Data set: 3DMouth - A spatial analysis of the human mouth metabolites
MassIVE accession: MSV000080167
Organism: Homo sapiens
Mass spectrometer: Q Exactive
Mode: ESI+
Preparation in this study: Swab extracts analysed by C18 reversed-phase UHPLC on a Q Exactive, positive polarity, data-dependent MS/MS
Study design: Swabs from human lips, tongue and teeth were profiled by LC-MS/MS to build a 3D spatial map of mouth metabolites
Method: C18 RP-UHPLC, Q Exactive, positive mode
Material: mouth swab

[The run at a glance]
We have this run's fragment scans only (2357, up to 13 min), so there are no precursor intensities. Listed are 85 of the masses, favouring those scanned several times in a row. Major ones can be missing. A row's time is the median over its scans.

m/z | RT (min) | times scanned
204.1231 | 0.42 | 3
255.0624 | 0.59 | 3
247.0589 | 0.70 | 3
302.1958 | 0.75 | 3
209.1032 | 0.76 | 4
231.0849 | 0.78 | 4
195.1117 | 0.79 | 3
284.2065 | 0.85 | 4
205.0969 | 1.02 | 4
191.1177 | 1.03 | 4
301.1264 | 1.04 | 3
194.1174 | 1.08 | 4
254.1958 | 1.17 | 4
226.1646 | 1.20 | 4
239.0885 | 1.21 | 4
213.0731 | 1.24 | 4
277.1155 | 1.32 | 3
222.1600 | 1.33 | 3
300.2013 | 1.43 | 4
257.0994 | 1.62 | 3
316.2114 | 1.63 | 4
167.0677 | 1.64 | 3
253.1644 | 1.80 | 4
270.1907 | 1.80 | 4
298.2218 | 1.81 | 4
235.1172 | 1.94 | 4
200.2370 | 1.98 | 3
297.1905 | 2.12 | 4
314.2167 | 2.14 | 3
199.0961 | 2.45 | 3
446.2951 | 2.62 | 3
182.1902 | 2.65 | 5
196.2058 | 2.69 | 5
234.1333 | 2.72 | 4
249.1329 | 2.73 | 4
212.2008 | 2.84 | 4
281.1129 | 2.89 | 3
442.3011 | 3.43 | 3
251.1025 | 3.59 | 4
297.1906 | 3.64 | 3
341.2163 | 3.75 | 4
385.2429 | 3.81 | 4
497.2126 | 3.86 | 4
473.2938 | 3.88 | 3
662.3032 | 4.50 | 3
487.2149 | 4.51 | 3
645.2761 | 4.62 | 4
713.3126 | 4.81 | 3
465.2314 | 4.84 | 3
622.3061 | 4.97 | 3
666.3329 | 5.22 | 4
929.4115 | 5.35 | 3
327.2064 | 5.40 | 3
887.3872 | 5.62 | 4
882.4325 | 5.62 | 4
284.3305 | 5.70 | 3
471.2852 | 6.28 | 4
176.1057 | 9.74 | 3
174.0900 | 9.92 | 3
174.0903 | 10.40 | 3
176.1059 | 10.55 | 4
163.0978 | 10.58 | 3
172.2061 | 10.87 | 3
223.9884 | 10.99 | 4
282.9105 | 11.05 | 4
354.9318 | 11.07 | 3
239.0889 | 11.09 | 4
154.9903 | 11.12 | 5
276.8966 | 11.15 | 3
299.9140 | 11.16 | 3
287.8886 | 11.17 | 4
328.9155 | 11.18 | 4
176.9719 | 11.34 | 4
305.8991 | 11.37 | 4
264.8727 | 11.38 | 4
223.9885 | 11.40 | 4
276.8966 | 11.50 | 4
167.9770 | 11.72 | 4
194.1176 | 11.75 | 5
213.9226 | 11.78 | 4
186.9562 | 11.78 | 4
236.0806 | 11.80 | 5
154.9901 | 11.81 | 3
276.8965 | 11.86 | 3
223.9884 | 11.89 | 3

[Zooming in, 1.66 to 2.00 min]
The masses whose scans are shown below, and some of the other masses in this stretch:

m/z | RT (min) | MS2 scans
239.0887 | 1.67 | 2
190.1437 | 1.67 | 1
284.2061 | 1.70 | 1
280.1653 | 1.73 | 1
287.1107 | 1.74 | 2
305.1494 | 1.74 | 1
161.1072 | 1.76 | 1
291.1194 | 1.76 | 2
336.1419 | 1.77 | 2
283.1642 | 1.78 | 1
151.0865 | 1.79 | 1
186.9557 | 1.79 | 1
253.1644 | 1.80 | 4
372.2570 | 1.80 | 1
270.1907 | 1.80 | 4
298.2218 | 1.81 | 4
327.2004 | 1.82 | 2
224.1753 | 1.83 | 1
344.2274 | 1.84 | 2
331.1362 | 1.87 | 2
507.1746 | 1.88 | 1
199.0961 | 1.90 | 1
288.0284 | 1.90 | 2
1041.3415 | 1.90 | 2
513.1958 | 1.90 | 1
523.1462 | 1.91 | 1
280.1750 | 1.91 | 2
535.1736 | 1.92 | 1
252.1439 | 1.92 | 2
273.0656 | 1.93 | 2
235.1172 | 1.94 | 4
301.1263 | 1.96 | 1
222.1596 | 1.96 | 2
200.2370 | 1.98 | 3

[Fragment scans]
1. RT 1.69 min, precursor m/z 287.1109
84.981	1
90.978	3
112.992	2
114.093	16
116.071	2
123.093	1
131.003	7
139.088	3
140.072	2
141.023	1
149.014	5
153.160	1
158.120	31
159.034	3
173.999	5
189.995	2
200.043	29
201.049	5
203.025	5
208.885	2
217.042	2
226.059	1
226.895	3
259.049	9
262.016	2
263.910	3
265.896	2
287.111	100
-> Tentative composition C12H16N4NaO3+. Another ion of the same compound would help confirm this.

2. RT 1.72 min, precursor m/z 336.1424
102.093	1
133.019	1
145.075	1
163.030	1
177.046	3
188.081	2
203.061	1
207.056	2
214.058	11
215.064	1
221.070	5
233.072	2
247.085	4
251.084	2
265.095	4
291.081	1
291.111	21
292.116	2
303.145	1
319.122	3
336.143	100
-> Tentative composition C16H19N5NaO2+. A better scan would help confirm this.
Assigned peaks:
- 207.056 C13H7N2O+
- 214.058 C9H9N3NaO2+ (loss of C7H10N2)
- 233.072 C15H9N2O+
- 251.084 C15H11N2O2+
- 336.143 C16H19N5NaO2+ (precursor)

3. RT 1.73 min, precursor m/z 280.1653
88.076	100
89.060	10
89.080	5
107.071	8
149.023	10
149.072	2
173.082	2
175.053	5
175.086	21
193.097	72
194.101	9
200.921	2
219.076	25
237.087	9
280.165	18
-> Tentative composition C14H22N3O3+.
Assigned peaks:
- 88.076 C4H10NO+ (loss of C10H12N2O2)
- 107.071 C4H11O3+ (loss of C10H11N3)
- 149.023 C8H5O3+ (loss of C6H17N3)
- 175.086 C10H11N2O+ (loss of C4H11NO2)
- 193.097 C10H13N2O2+ (loss of C4H9NO)
- 280.165 C14H22N3O3+ (precursor)

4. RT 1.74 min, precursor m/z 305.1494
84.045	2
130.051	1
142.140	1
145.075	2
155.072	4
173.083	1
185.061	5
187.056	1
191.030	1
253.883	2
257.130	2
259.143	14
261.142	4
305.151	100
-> Likely formula C14H22N2O4 ([M+Na]+, ion C14H22N2NaO4+). Another ion of the same compound would help confirm this.
Assigned peaks:
- 84.045 C4H6NO+
- 130.051 C5H8NO3+ (loss of C9H14NNaO)
- 185.061 C12H9O2+
- 191.030 C8H8NaO4+ (loss of C6H14N2)
- 257.130 C13H18N2NaO2+ (loss of CH4O2)
- 259.143 C13H20N2NaO2+ (loss of CH2O2)
- 305.151 C14H22N2NaO4+ (precursor)

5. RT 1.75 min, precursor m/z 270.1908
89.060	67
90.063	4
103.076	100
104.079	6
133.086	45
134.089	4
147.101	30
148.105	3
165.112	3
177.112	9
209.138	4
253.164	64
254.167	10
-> C11H24O6, seen as [M+NH4]+; assigned to 2,5,8,11,14-Pentaoxahexadecan-16-ol, COCCOCCOCCOCCOCCO. Likely class: Organooxygen compounds.
Assigned peaks:
- 89.060 C4H9O2+
- 103.076 C5H11O2+ (piece *CCOCCOC)
- 147.101 C7H15O3+ (piece *CCOCCOCCOC)
- 177.112 C8H17O4+
- 253.164 C11H25O6+ (loss of NH3)
Chance of each structure for C11H24O6 [M+NH4]+:
- 2,5,8,11,14-Pentaoxahexadecan-16-ol, COCCOCCOCCOCCOCCO: 95%
- none of these: 5%

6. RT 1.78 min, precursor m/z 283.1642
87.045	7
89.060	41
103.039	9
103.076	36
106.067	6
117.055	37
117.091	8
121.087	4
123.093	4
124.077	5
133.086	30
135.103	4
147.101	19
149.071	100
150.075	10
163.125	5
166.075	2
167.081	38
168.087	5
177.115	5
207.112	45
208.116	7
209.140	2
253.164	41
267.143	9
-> Tentative composition C14H23N2O4+.
Assigned peaks:
- 87.045 C4H7O2+ (loss of C10H16N2O2)
- 103.039 C4H7O3+ (loss of C10H16N2O)
- 103.076 C5H11O2+ (loss of C9H12N2O2)
- 106.067 C7H8N+ (loss of C7H15NO4)
- 117.055 C5H9O3+ (loss of C9H14N2O)
- 117.091 C6H13O2+ (loss of C8H10N2O2)
- 121.087 C5H13O3+ (loss of C9H10N2O)
- 124.077 C7H10NO+ (loss of C7H13NO3)
- 135.103 C6H15O3+ (loss of C8H8N2O)
- 147.101 C7H15O3+ (loss of C7H8N2O)
- 149.071 C8H9N2O+ (loss of C6H14O3)
- 163.125 C10H15N2+ (loss of C4H8O4)
- 167.081 C8H11N2O2+ (loss of C6H12O2)
- 207.112 C11H15N2O2+ (loss of C3H8O2)

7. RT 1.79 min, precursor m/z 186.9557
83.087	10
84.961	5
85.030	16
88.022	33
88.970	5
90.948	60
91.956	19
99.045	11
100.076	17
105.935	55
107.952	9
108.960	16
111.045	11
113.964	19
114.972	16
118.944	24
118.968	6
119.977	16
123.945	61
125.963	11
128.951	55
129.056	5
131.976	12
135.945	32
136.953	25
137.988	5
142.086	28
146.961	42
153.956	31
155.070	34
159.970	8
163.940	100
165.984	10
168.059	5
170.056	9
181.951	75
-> Reads as inorganic or metal-containing ion.

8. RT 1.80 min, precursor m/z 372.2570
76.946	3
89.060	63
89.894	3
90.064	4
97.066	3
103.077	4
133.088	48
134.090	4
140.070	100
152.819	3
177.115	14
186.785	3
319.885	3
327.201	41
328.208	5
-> Tentative composition C16H38NO8+. A better scan would help confirm this.
Assigned peaks:
- 89.060 C4H9O2+
- 103.077 C5H11O2+
- 177.115 C8H17O4+
- 327.201 C14H31O8+ (loss of C2H7N)

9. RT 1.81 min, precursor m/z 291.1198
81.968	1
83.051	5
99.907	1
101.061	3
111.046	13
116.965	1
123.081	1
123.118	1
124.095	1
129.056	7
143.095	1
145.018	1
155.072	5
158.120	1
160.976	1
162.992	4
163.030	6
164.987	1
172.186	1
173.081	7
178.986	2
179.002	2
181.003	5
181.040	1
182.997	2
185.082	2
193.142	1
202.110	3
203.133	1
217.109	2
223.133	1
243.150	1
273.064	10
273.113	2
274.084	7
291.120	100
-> Appears at about the same time as scan 5, and the two masses fit one molecule, C11H24O6, as [M+NH4]+ there and [M+K]+ here. That would make the ion C11H24KO6+.

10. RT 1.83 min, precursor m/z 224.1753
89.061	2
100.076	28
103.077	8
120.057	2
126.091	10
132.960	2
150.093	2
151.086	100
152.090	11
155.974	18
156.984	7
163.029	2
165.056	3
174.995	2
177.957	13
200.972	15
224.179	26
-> Ranked ion formulas (unconfirmed): C12H22N3O+, score 0.12. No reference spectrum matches.

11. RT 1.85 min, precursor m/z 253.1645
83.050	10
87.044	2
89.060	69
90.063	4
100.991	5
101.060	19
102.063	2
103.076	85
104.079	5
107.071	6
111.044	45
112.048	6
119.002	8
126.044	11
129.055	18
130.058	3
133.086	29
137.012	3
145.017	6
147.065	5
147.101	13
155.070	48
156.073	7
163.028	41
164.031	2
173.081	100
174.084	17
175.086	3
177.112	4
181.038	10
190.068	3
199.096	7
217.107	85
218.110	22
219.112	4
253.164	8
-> Comes out with scan 5, and together they fit one molecule, C11H24O6, as [M+NH4]+ there and [M+H]+ here. [M+H]+ of C11H24O6; a weak lead is 2,5,8,11,14-Pentaoxahexadecan-16-ol, COCCOCCOCCOCCOCCO or something close to it. Likely class: Organooxygen compounds.
Assigned peaks:
- 83.050 C5H7O+
- 89.060 C4H9O2+ (loss of C7H16O4)
- 101.060 C5H9O2+
- 103.076 C5H11O2+ (loss of C6H14O4)
- 107.071 C4H11O3+ (loss of C7H14O3)
- 111.044 C6H7O2+
- 129.055 C6H9O3+
- 147.101 C7H15O3+ (loss of C4H10O3)
- 253.164 C11H25O6+ (precursor)
Chance of each structure for C11H24O6 [M+H]+:
- 2,5,8,11,14-Pentaoxahexadecan-16-ol, COCCOCCOCCOCCOCCO: 27%
- none of these: 73%

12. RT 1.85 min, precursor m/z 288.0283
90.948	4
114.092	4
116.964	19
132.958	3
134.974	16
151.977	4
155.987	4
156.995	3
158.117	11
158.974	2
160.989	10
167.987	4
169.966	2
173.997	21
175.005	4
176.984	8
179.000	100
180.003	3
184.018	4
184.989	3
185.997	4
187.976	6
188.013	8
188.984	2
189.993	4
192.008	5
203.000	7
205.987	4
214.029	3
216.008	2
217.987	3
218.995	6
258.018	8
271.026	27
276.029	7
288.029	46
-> Reads as iron adduct ion (FeC10H16O6+).

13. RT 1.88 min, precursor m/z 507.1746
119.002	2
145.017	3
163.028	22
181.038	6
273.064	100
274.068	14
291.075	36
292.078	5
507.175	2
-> Ranked ion formulas (unconfirmed): C19H31N4O10S+, score 0.09. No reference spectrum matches.

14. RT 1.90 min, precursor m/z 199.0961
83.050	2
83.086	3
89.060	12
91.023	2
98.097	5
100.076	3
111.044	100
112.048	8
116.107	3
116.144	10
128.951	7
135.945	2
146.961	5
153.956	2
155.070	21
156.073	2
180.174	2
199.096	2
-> The ion is C10H15O4+. A better scan would help confirm this.
Assigned peaks:
- 89.060 C4H9O2+ (loss of C6H6O2)
- 111.044 C6H7O2+ (loss of C4H8O2)
- 199.096 C10H15O4+ (precursor)

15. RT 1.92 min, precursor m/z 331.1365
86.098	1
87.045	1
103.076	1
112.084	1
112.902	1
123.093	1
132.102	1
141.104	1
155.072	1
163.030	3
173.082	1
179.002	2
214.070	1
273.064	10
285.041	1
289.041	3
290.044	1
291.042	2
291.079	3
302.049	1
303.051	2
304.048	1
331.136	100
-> Tentative composition C13H24NaO8+. Another ion of the same compound would help confirm this.

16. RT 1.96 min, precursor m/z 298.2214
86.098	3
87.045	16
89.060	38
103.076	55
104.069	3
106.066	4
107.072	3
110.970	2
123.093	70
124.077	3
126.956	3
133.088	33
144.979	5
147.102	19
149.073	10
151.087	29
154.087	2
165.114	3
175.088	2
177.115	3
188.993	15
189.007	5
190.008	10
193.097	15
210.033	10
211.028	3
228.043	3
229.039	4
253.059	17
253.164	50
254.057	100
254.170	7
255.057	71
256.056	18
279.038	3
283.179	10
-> Neutral losses: C2H7N to 253.164. Small ions: 89.060 C4H9O2+, 87.045 C4H7O2+. No formula scored well. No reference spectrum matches.

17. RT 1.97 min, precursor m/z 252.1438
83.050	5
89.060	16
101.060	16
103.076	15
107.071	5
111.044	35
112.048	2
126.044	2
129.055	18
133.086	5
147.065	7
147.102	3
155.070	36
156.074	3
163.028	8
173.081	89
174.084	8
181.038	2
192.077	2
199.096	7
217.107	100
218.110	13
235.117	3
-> [M+NH4]+ of C10H18O6; a weak lead is 6-[2-(2-hydroxyethoxy)ethoxy]-6-oxohexanoic acid, O=C(O)CCCCC(=O)OCCOCCO or something close to it.
Assigned peaks:
- 83.050 C5H7O+
- 89.060 C4H9O2+ (loss of C6H13NO4)
- 101.060 C5H9O2+ (loss of C5H13NO4)
- 103.076 C5H11O2+ (loss of C5H11NO4)
- 107.071 C4H11O3+ (loss of C6H11NO3)
- 111.044 C6H7O2+
- 129.055 C6H9O3+
- 147.065 C6H11O4+ (loss of C4H11NO2)
- 199.096 C10H15O4+ (loss of 2 H2O + NH3)
- 217.107 C10H17O5+ (loss of H2O + NH3)
Chance of each structure for C10H18O6 [M+NH4]+:
- 6-[2-(2-hydroxyethoxy)ethoxy]-6-oxohexanoic acid, O=C(O)CCCCC(=O)OCCOCCO: 41%
- bis(2-hydroxyethyl) hexanedioate, O=C(CCCCC(=O)OCCO)OCCO: 22%
- bis(2-hydroxyethyl) 3-methylpentanedioate, CC(CC(=O)OCCO)CC(=O)OCCO: 4%
- none of these: 33%

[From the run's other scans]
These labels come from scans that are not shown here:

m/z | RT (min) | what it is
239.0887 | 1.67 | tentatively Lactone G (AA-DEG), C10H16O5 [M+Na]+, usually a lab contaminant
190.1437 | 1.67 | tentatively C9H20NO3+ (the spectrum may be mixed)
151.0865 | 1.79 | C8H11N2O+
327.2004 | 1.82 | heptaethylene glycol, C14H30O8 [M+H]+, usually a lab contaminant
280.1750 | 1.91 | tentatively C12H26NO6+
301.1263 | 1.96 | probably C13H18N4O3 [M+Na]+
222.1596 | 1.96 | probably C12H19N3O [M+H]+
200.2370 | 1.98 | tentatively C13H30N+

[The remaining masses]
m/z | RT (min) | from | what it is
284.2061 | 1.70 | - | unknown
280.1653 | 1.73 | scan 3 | tentatively C14H22N3O3+
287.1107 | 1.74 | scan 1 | tentatively C12H16N4NaO3+
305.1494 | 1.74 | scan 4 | probably C14H22N2O4 [M+Na]+
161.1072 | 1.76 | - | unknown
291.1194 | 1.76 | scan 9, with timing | probably [M+K]+ of the molecule that gives 270.1907 (2,5,8,11,14-Pentaoxahexadecan-16-ol), usually a lab contaminant
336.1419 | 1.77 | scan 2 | tentatively C16H19N5NaO2+
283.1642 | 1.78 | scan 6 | tentatively C14H23N2O4+
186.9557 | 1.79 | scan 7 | probably an inorganic or metal-containing ion
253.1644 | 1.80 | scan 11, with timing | probably [M+H]+ of the molecule that gives 270.1907 (2,5,8,11,14-Pentaoxahexadecan-16-ol), usually a lab contaminant
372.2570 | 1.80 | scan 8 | tentatively C16H38NO8+
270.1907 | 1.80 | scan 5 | 2,5,8,11,14-Pentaoxahexadecan-16-ol, C11H24O6 [M+NH4]+, usually a lab contaminant
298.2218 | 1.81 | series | probably a PEG-type polymer or detergent, in a series 44.026 Da apart in neutral mass
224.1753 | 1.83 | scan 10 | unknown
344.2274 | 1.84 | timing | probably [M+NH4]+ of the molecule that gives 327.2004 (heptaethylene glycol), usually a lab contaminant
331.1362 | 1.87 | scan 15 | tentatively C13H24NaO8+
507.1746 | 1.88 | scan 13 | unknown
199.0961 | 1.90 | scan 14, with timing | probably [M+H-2H2O]+ of the molecule that gives 252.1439 (C10H18O6), usually a lab contaminant
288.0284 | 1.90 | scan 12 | probably an iron adduct ion
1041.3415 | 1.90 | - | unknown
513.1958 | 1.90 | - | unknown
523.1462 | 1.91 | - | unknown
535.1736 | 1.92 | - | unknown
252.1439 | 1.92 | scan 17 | tentatively 6-[2-(2-hydroxyethoxy)ethoxy]-6-oxohexanoic acid or an isomer, C10H18O6 [M+NH4]+, usually a lab contaminant
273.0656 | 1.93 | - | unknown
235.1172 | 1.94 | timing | probably [M+H]+ of the molecule that gives 252.1439 (C10H18O6), usually a lab contaminant

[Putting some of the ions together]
- At 1.80 min, 3 masses probably come from one molecule, 2,5,8,11,14-Pentaoxahexadecan-16-ol (C11H24O6), usually a lab contaminant: 270.1907 [M+NH4]+, 253.1644 [M+H]+ and 291.1194 [M+K]+.
- At 1.82 min, 2 masses probably come from one molecule, heptaethylene glycol (C14H30O8), usually a lab contaminant: 327.2004 [M+H]+ and 344.2274 [M+NH4]+.
- At 1.92 min, 3 masses probably come from one molecule, tentatively 6-[2-(2-hydroxyethoxy)ethoxy]-6-oxohexanoic acid or an isomer (C10H18O6), usually a lab contaminant: 252.1439 [M+NH4]+, 235.1172 [M+H]+ and 199.0961 [M+H-2H2O]+.